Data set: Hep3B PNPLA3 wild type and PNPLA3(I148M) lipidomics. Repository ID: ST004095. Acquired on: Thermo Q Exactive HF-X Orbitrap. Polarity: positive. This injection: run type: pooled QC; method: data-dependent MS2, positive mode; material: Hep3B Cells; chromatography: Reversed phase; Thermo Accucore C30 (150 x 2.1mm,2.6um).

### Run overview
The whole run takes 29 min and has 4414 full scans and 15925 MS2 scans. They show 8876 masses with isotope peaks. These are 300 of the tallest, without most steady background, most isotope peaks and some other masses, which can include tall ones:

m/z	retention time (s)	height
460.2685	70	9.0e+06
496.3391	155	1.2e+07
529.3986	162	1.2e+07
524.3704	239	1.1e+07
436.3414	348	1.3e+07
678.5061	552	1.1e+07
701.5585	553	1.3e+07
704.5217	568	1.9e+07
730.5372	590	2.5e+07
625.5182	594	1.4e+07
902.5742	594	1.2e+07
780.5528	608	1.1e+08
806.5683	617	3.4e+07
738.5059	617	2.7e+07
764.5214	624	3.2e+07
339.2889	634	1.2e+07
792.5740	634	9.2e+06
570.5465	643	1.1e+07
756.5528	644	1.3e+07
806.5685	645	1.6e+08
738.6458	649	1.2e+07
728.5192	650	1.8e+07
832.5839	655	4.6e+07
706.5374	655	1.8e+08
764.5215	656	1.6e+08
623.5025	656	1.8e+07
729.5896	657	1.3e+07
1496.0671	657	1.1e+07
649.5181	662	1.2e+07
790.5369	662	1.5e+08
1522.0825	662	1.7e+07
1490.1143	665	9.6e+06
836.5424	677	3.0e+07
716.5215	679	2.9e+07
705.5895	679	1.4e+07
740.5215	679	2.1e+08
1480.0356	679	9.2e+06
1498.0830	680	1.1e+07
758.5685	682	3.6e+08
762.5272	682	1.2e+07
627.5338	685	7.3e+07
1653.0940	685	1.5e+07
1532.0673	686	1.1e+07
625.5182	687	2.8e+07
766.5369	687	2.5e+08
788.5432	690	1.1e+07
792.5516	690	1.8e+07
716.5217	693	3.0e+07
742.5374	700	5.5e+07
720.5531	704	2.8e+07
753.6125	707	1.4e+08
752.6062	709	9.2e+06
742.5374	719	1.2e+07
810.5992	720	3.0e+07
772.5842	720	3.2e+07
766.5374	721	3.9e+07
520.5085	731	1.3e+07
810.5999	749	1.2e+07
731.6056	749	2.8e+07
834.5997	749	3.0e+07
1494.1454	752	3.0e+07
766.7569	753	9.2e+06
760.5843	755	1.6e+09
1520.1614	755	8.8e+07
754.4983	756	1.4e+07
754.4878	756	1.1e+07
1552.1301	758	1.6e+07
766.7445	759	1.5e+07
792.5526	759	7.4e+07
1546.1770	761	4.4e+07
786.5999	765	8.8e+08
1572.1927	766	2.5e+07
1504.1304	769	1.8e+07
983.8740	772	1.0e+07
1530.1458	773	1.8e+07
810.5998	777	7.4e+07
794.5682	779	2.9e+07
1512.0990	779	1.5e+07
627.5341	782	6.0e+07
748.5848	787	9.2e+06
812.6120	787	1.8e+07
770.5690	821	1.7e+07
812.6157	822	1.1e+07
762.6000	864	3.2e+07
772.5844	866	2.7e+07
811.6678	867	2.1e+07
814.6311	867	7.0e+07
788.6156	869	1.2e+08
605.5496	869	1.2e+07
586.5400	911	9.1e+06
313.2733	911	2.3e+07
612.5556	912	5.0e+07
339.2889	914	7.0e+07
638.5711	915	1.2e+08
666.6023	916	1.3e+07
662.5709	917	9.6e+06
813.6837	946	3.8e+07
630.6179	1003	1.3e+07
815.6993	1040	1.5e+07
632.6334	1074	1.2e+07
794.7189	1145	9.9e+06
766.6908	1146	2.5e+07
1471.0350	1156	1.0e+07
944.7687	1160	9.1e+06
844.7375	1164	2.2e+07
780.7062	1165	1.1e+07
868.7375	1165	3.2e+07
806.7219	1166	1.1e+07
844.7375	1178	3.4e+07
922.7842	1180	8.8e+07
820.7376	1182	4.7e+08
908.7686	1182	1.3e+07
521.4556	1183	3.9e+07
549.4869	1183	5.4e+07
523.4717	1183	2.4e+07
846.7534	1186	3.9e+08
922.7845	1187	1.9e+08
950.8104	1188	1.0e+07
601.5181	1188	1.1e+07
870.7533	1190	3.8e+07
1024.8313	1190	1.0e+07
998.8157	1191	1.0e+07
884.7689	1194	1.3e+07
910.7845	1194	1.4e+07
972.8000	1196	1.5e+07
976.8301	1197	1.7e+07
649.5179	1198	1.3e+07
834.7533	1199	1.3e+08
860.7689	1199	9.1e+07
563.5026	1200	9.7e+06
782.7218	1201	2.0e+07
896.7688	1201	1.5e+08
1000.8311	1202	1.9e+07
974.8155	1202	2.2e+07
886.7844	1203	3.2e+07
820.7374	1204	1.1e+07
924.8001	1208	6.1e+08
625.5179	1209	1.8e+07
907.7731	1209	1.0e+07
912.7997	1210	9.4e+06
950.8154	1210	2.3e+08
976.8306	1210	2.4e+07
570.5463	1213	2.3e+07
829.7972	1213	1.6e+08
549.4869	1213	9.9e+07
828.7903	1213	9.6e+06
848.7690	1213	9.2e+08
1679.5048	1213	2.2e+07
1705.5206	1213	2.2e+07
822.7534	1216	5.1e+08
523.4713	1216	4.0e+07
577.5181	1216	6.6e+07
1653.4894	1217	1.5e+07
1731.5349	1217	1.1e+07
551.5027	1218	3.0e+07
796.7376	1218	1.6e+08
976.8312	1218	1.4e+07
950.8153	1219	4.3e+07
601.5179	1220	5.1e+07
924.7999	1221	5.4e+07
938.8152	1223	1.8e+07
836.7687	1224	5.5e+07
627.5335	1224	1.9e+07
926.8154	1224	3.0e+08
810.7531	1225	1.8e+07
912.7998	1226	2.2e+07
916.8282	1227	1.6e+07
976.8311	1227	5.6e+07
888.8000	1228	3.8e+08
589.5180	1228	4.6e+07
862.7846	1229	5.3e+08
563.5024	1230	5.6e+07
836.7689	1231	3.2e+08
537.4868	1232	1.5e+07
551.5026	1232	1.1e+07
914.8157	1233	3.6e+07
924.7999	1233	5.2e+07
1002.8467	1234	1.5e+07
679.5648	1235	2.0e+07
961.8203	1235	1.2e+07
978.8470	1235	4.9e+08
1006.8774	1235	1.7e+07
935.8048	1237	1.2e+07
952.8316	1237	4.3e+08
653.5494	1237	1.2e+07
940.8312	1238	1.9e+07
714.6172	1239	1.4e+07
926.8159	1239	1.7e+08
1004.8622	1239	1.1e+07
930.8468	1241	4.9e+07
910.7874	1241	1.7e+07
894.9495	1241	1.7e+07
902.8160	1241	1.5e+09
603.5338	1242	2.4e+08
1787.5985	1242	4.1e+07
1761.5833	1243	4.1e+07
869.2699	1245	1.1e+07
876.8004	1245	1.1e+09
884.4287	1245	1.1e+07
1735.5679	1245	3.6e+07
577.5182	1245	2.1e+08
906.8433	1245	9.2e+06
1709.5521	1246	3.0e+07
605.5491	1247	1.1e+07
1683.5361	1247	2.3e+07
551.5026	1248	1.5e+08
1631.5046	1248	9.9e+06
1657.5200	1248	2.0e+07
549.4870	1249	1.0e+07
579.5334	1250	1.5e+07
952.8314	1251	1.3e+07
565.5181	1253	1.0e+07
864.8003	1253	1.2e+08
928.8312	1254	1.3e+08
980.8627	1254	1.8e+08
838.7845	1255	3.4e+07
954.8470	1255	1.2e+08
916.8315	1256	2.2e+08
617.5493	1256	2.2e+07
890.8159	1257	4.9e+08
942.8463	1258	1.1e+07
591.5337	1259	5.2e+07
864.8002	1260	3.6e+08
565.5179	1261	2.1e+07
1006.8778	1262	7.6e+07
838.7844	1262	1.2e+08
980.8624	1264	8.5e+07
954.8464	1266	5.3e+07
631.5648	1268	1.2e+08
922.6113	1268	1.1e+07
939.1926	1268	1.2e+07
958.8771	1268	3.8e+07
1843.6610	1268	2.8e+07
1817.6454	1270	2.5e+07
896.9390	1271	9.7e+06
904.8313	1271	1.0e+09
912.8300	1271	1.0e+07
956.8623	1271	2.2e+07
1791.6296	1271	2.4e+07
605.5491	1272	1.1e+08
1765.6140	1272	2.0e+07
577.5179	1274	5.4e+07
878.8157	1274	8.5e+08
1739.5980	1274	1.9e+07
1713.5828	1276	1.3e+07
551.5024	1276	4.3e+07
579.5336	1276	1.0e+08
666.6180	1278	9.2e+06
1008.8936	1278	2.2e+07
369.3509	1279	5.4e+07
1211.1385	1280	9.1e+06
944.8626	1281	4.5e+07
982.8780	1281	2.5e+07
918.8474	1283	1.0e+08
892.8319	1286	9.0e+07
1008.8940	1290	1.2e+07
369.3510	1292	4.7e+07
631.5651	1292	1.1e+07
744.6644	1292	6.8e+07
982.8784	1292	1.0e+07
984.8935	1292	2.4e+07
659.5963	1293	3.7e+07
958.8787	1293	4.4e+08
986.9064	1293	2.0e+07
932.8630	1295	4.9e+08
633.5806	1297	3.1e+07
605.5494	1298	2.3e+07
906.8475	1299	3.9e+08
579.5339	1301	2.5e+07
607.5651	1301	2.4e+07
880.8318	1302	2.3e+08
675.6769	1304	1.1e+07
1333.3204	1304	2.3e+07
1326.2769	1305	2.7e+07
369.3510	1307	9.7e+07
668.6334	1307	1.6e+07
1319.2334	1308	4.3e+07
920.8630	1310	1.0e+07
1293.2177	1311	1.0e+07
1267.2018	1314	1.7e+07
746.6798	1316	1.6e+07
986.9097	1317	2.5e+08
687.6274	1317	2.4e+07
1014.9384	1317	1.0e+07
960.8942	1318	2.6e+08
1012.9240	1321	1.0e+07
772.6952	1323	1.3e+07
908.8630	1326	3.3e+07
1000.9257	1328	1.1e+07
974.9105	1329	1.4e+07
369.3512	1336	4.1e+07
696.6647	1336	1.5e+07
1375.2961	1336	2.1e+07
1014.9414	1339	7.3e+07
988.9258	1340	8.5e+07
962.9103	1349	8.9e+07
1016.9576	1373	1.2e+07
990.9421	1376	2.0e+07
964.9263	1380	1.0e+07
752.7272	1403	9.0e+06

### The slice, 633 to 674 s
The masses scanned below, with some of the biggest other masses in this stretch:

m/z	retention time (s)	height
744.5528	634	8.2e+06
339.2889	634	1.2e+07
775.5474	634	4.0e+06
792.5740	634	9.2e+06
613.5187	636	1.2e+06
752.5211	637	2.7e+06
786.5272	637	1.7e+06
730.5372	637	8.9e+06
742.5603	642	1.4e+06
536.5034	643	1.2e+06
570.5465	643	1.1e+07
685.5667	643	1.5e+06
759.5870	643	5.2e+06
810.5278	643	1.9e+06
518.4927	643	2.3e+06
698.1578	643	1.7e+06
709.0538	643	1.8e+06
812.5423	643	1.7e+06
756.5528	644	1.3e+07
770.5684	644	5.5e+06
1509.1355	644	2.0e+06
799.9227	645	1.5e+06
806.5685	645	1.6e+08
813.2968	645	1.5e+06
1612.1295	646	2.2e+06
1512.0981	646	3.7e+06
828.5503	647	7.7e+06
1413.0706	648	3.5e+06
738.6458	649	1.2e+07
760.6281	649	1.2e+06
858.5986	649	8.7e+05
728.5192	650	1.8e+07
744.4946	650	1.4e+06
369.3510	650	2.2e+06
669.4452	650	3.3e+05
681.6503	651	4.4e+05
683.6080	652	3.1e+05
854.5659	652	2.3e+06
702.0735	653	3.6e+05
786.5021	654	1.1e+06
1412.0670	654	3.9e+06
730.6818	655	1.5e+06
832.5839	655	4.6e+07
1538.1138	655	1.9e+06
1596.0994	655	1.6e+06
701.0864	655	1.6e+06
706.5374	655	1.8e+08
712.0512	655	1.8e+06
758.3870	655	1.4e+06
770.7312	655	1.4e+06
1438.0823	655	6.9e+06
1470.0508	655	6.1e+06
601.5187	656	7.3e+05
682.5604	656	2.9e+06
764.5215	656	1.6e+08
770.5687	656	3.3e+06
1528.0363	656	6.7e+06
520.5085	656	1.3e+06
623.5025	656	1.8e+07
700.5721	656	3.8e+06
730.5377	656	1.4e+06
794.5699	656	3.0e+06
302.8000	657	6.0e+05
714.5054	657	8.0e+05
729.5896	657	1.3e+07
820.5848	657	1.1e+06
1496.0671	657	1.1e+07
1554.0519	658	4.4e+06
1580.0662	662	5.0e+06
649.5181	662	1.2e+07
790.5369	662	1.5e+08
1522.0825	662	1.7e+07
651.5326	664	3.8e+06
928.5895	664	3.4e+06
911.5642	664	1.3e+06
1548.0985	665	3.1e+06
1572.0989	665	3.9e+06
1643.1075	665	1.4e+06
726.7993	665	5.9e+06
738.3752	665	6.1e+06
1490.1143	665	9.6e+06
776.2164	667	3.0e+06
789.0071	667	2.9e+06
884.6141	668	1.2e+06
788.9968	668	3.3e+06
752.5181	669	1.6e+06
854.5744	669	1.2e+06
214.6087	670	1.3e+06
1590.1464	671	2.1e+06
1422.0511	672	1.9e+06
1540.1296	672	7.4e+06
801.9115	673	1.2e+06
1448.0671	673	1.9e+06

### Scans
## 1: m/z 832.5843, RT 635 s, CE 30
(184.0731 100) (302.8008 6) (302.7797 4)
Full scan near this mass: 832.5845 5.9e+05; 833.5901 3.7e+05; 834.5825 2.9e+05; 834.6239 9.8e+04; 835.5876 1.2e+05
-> Lipid: PC 40:7 (C48H82NO8P, [M+H]+).

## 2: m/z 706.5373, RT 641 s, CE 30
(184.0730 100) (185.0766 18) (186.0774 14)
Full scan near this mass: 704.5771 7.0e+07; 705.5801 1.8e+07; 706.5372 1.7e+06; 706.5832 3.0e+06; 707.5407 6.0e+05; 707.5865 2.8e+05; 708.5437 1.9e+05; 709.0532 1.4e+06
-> Likely formula C38H76NO8P ([M+H]+, ion C38H77NO8P+). Class: Glycerophospholipids.

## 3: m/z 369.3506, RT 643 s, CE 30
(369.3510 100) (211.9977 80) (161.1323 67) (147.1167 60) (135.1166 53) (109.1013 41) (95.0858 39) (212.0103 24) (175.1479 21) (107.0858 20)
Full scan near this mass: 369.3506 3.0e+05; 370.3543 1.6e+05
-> The ion is C27H45+. Class: Steroids and steroid derivatives. This scan alone may not settle the call.
Ranked candidates: 5-beta-cholestan-3-beta,6-beta-diol, CC(C)CCCC(C)C1CCC2C3CC(O)C4CC(O)CCC4(C)C3CCC12C as [M+H-2H2O]+ (0.06); Cholesterol, CC(C)CCCC(C)C1CCC2C3CC=C4CC(O)CCC4(C)C3CCC12C as [M+H-H2O]+ (0.06); 5beta-cholestane-3alpha,7alpha-diol, CC(C)CCCC(C)C1CCC2C3C(O)CC4CC(O)CCC4(C)C3CCC12C as [M+H-2H2O]+ (0.04); CC(C)CCCC(C)C1CCC2C3C(O)CC4=CCCCC4(C)C3CCC12C as [M+H-H2O]+ (0.03); something else (0.81)

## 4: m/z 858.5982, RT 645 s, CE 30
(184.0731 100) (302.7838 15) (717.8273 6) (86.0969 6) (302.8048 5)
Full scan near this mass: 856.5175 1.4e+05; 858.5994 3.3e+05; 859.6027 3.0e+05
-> Fragments are those of a phosphatidylcholine. Mass fits PC 42:8, C50H84NO8P, as [M+H]+.

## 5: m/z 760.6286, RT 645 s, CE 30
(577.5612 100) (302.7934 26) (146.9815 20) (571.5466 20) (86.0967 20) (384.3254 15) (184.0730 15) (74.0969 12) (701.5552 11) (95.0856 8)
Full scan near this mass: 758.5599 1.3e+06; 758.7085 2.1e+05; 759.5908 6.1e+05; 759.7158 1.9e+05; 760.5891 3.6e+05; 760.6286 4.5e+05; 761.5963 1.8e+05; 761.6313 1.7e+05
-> No annotation.

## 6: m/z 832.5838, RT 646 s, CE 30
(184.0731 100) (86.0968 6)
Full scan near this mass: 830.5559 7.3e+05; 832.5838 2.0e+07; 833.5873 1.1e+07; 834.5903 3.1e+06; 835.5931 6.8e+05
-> Assigned product ions: 184.0731 C5H15NO4P+, 86.0968 C5H12N+. Likely formula C48H82NO8P ([M+H]+, ion C48H83NO8P+).

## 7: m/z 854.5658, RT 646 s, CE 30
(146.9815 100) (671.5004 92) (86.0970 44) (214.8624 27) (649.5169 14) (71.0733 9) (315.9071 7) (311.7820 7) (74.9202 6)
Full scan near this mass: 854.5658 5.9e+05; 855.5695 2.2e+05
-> Elutes with scan 1, and together they fit one molecule, C48H82NO8P, as [M+H]+ there and [M+Na]+ here. That would make the ion C48H82NNaO8P+.

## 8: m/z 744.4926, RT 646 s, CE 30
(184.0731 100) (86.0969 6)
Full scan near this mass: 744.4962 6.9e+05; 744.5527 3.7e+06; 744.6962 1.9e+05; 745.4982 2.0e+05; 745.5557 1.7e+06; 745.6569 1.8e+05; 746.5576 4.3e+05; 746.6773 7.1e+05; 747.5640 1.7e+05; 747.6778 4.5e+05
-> Probably PC 30:0, C38H76NO8P, as [M+K]+. This ion alone may not settle the call. The spectrum may be mixed.

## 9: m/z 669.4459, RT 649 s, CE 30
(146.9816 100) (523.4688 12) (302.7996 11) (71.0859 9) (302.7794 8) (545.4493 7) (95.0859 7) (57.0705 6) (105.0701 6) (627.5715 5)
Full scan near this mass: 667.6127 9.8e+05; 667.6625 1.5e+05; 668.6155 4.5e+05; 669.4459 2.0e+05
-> No annotation.

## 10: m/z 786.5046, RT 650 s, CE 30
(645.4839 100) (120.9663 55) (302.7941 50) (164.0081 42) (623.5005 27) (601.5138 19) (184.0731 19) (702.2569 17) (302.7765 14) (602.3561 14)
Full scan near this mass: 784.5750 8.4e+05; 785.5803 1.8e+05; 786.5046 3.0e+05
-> The ion is C43H74NNaO8P+. This ion alone may not settle the call.

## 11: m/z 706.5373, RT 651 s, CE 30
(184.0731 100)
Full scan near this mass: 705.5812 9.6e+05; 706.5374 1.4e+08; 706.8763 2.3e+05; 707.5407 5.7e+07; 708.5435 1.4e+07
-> Lipid PC 30:0 (C38H76NO8P, [M+H]+); chains and positions are not fixed.

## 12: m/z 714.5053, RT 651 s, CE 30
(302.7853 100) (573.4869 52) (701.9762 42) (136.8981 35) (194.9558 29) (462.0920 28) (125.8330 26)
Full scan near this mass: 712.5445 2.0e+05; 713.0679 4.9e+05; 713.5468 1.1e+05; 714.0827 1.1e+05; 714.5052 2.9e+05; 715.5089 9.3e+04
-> Fragments are those of a phosphatidylethanolamine. Mass fits PE 34:3, C39H72NO8P, as [M+H]+.

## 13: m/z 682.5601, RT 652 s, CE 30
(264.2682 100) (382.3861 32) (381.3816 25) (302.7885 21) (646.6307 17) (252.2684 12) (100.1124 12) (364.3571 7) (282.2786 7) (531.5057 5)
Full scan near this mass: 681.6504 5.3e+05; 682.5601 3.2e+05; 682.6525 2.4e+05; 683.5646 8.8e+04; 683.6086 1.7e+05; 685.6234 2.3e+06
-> Likely formula C40H77NO8 ([M+H-H2O]+, ion C40H76NO7+).

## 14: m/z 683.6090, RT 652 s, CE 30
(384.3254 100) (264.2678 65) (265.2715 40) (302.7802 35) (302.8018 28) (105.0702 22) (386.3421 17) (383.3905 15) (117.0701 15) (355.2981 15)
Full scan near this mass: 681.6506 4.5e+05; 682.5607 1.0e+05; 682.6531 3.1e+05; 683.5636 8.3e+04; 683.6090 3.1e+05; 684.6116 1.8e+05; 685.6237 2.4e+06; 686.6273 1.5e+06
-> No confident match or formula.

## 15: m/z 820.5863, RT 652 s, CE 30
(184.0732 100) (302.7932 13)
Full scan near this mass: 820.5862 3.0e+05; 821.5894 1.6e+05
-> Precursor ion composition C47H83NO8P+; no structure assigned.

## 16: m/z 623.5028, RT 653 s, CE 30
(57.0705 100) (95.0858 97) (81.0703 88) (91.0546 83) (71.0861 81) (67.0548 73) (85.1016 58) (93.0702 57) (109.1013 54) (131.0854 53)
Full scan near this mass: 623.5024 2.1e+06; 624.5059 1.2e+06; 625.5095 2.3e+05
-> Tentative composition C41H67O4+.

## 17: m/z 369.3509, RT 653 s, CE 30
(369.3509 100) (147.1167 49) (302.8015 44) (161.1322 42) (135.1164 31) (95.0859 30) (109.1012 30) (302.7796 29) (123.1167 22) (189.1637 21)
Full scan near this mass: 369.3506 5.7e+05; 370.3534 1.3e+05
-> The ion is C27H45+.
Ranked candidates: 5-beta-cholestan-3-beta,6-beta-diol, CC(C)CCCC(C)C1CCC2C3CC(O)C4CC(O)CCC4(C)C3CCC12C as [M+H-2H2O]+ (0.06); Cholesterol, CC(C)CCCC(C)C1CCC2C3CC=C4CC(O)CCC4(C)C3CCC12C as [M+H-H2O]+ (0.06); 5beta-cholestane-3alpha,7alpha-diol, CC(C)CCCC(C)C1CCC2C3C(O)CC4CC(O)CCC4(C)C3CCC12C as [M+H-2H2O]+ (0.05); CC(C)CCCC(C)C1CCC2C3C(O)CC4=CCCCC4(C)C3CCC12C as [M+H-H2O]+ (0.03); something else (0.80)

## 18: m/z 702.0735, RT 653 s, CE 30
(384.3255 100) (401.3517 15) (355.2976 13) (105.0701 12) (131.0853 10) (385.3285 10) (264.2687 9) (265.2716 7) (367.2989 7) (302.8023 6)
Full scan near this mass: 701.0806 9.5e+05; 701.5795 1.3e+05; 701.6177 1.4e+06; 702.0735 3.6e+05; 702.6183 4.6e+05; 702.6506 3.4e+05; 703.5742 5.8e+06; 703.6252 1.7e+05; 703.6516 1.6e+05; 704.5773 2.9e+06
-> No confident match or formula. The spectrum may be mixed.

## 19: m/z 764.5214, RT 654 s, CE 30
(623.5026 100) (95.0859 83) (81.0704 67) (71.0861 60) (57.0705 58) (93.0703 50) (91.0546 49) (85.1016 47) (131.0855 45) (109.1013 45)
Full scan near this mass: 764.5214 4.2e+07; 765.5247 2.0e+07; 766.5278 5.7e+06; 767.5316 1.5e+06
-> Assigned product ions: 95.0859 C7H11+, 81.0704 C6H9+, 71.0861 C5H11+. The ion is C43H75NO8P+. Class: Glycerophospholipids.

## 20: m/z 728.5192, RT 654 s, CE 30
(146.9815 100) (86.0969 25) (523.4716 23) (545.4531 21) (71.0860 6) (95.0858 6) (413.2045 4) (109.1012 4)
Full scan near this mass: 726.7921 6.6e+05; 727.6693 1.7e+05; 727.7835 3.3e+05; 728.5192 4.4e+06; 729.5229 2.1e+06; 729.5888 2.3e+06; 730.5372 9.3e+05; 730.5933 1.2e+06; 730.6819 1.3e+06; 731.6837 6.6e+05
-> Elutes with scan 8, and the two masses fit one molecule, C38H76NO8P, as [M+K]+ there and [M+Na]+ here. The ion is then C38H76NNaO8P+.

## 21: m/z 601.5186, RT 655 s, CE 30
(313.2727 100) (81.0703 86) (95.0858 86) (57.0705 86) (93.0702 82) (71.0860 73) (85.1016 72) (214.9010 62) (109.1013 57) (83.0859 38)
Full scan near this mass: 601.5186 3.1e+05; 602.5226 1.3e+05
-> Assigned product ions: 95.0858 C7H11+, 93.0702 C7H9+, 81.0703 C6H9+, 57.0705 C4H9+. The ion is C39H69O4+. Class: Glycerolipids.

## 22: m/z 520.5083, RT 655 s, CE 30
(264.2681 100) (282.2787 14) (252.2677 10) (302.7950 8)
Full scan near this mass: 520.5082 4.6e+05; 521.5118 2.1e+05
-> [M+H-H2O]+ of Cer 18:1;O2/16:0, C34H67NO3 (rule-based lipid annotation).

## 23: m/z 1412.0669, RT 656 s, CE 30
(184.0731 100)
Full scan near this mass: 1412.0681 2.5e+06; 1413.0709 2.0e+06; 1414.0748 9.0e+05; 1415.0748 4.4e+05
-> Elutes with scan 11, and the two masses fit one molecule, C38H76NO8P, as [M+H]+ there and [2M+H]+ here. That would make the ion C76H153N2O16P2+.

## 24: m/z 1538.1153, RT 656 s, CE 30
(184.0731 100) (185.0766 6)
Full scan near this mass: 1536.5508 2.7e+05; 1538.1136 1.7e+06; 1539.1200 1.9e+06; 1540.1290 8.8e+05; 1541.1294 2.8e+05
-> A weak lead: PC 34:2, C42H80NO8P, [2M+Na]+. This ion alone may not settle the call.

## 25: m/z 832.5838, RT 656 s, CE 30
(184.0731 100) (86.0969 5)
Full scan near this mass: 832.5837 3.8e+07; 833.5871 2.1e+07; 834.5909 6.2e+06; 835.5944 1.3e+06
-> Assigned product ions: 184.0731 C5H15NO4P+, 86.0969 C5H12N+. Likely formula C48H82NO8P ([M+H]+, ion C48H83NO8P+). Class: Glycerophospholipids.

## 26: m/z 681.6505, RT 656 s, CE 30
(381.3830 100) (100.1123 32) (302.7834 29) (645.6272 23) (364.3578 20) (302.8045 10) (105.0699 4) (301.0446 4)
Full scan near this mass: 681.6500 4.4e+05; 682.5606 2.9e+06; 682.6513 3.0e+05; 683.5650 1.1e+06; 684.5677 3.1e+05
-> Peaks explained: 364.3578 C24H46NO+, 100.1123 C6H14N+. The ion is C42H85N2O4+.

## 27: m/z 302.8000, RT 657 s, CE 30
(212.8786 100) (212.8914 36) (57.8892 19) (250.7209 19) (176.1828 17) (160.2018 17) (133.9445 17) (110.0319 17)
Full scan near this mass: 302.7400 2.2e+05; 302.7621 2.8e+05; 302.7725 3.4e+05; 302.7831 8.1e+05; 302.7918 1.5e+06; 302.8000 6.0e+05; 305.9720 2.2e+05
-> Reads as inorganic or metal-containing ion. The spectrum may be mixed.

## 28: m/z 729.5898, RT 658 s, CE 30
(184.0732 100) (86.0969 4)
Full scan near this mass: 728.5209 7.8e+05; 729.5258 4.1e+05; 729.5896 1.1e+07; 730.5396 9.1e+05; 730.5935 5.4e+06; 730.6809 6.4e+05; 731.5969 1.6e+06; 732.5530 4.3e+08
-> Fragments: 184.0732 C5H15NO4P+, 86.0969 C5H12N+. Lipid SM 36:2;O2 (C41H81N2O6P, [M+H]+); chains and positions are not fixed.

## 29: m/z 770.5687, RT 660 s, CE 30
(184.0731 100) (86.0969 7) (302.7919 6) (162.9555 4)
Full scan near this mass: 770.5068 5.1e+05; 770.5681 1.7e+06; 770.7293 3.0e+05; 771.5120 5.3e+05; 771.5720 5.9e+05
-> Assigned ions: 184.0731 C5H15NO4P+, 86.0969 C5H12N+. Tentative composition C43H81NO8P+.

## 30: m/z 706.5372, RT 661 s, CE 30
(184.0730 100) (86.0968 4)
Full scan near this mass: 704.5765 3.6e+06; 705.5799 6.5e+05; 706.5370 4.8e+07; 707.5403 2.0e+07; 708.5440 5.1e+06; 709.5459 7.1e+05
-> Lipid PC 30:0 (C38H76NO8P, [M+H]+); chains and positions are not fixed.

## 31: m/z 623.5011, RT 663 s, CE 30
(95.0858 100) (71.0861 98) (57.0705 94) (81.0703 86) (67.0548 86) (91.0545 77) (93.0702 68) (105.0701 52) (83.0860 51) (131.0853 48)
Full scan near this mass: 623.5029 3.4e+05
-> Tentative composition C41H67O4+.

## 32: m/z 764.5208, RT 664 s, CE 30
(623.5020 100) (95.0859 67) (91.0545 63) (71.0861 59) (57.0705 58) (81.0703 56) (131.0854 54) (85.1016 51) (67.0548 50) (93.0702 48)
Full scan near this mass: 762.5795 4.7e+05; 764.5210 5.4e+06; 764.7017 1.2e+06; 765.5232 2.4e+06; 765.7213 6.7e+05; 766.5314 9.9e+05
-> The ion is C43H75NO8P+.

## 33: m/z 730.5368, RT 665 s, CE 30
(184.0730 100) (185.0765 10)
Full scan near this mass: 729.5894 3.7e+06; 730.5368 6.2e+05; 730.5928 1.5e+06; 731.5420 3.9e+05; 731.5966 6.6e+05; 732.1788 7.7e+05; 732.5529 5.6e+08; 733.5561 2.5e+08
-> The ion is C40H77NO8P+. Class: Glycerophospholipids.

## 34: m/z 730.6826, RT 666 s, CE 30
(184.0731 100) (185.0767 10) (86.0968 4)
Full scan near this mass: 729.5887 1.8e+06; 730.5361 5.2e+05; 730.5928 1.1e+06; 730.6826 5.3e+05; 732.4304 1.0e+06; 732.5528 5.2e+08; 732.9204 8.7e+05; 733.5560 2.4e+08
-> Ranked ion formulas (unconfirmed): C44H93NO4P+ 0.18. The spectrum may be mixed.

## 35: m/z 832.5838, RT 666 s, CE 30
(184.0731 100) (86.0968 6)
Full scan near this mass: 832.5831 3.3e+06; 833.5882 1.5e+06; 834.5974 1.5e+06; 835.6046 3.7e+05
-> PC 40:7, C48H82NO8P, [M+H]+; phosphatidylcholine by its class-specific fragments.

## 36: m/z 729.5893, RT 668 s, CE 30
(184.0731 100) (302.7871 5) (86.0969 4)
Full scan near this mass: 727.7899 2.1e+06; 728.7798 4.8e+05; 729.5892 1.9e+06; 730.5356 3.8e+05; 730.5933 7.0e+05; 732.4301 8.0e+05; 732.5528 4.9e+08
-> [M+H]+ of SM 36:2;O2, C41H81N2O6P (rule-based lipid annotation).

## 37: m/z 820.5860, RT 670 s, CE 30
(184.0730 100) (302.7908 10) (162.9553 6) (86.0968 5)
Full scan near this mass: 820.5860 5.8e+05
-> The ion is best explained as C47H83NO8P+.

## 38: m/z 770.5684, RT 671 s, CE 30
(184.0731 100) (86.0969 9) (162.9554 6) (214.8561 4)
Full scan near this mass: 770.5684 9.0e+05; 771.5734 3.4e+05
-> Tentative composition C43H81NO8P+.

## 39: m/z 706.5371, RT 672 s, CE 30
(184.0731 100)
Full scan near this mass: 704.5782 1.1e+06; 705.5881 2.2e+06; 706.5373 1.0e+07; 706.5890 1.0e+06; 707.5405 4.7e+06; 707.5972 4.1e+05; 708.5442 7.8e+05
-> Likely formula C38H76NO8P ([M+H]+, ion C38H77NO8P+).

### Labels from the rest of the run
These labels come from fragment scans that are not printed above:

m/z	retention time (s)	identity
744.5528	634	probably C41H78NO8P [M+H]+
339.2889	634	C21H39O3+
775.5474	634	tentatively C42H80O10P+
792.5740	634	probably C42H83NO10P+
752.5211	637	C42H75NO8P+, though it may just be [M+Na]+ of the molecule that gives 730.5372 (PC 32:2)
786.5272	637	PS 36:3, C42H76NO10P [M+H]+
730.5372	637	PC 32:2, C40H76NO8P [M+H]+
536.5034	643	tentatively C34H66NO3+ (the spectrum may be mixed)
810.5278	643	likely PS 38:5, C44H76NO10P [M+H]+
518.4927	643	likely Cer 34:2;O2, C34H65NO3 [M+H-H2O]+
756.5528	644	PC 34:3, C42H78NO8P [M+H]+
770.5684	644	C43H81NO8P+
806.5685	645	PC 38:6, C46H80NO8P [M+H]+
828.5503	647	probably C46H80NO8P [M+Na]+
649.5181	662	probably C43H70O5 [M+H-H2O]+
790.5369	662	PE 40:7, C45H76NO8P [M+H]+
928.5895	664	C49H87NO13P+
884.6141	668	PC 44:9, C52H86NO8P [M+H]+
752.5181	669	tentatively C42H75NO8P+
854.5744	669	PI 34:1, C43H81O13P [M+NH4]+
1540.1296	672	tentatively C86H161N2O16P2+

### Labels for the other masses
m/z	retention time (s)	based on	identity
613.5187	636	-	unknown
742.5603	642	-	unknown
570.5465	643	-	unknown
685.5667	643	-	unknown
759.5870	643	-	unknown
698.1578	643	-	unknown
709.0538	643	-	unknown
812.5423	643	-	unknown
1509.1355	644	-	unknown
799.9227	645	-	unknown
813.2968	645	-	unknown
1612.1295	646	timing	probably [2M+H]+ of the molecule that gives 806.5685 (PC 38:6)
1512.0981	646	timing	probably [2M+H]+ of the molecule that gives 756.5528 (PC 34:3)
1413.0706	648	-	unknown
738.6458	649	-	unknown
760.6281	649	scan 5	unknown
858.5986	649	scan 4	PC 42:8, C50H84NO8P [M+H]+
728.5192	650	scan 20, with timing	probably [M+Na]+ of the molecule that gives 744.4946 (likely PC 30:0)
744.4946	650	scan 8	likely PC 30:0, C38H76NO8P [M+K]+ (the spectrum may be mixed)
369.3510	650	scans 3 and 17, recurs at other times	probably C27H45+ (perhaps background, or a peak's tail)
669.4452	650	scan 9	unknown
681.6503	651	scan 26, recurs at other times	probably C42H85N2O4+ (perhaps background, or a peak's tail)
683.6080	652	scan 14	unknown
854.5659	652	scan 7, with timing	probably [M+Na]+ of the molecule that gives 832.5839 (PC 40:7)
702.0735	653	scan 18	unknown
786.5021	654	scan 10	probably C43H74NNaO8P+
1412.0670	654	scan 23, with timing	probably [2M+H]+ of the molecule that gives 706.5374 (PC 30:0)
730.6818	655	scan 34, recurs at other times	unknown (perhaps background, or a peak's tail)
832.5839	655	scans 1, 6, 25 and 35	PC 40:7, C48H82NO8P [M+H]+
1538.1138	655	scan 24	tentatively PC 34:2, C42H80NO8P [2M+Na]+
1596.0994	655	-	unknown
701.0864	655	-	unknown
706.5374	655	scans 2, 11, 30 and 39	PC 30:0, C38H76NO8P [M+H]+
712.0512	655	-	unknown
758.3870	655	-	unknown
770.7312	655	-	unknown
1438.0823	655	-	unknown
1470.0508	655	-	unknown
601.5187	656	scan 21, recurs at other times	C39H69O4+ (perhaps background, or a peak's tail)
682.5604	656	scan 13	probably C40H77NO8 [M+H-H2O]+
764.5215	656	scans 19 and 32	C43H75NO8P+
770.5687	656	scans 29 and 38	tentatively C43H81NO8P+
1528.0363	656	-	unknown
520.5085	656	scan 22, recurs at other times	Cer 18:1;O2/16:0, C34H67NO3 [M+H-H2O]+ (perhaps background, or a peak's tail)
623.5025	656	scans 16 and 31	tentatively C41H67O4+
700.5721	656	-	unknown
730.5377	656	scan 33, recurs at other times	C40H77NO8P+ (perhaps background, or a peak's tail)
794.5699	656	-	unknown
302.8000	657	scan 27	probably an inorganic or metal-containing ion
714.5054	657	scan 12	PE 34:3, C39H72NO8P [M+H]+
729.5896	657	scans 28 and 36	SM 36:2;O2, C41H81N2O6P [M+H]+
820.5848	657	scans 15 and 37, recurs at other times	C47H83NO8P+ (perhaps background, or a peak's tail)
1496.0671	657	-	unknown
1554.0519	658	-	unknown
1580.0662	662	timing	probably [2M+H]+ of the molecule that gives 790.5369 (PE 40:7)
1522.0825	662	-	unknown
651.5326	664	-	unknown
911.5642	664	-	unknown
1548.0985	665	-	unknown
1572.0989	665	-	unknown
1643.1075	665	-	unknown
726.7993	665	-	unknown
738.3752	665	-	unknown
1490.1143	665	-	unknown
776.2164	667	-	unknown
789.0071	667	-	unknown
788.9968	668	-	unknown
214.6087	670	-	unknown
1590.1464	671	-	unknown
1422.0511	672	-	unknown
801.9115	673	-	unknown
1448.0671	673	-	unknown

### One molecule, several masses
- At 644 s, 2 masses probably come from one molecule, PC 34:3 (C42H78NO8P): 756.5528 [M+H]+ and 1512.0981 [2M+H]+.
- At 645 s, 2 masses probably come from one molecule, PC 38:6 (C46H80NO8P): 806.5685 [M+H]+ and 1612.1295 [2M+H]+.
- At 650 s, 2 masses probably come from one molecule, likely PC 30:0 (C38H76NO8P): 744.4946 [M+K]+ and 728.5192 [M+Na]+.
- At 655 s, 2 masses probably come from one molecule, PC 40:7 (C48H82NO8P): 832.5839 [M+H]+ and 854.5659 [M+Na]+.
- At 655 s, 2 masses probably come from one molecule, PC 30:0 (C38H76NO8P): 706.5374 [M+H]+ and 1412.0670 [2M+H]+.
- At 662 s, 2 masses probably come from one molecule, PE 40:7 (C45H76NO8P): 790.5369 [M+H]+ and 1580.0662 [2M+H]+.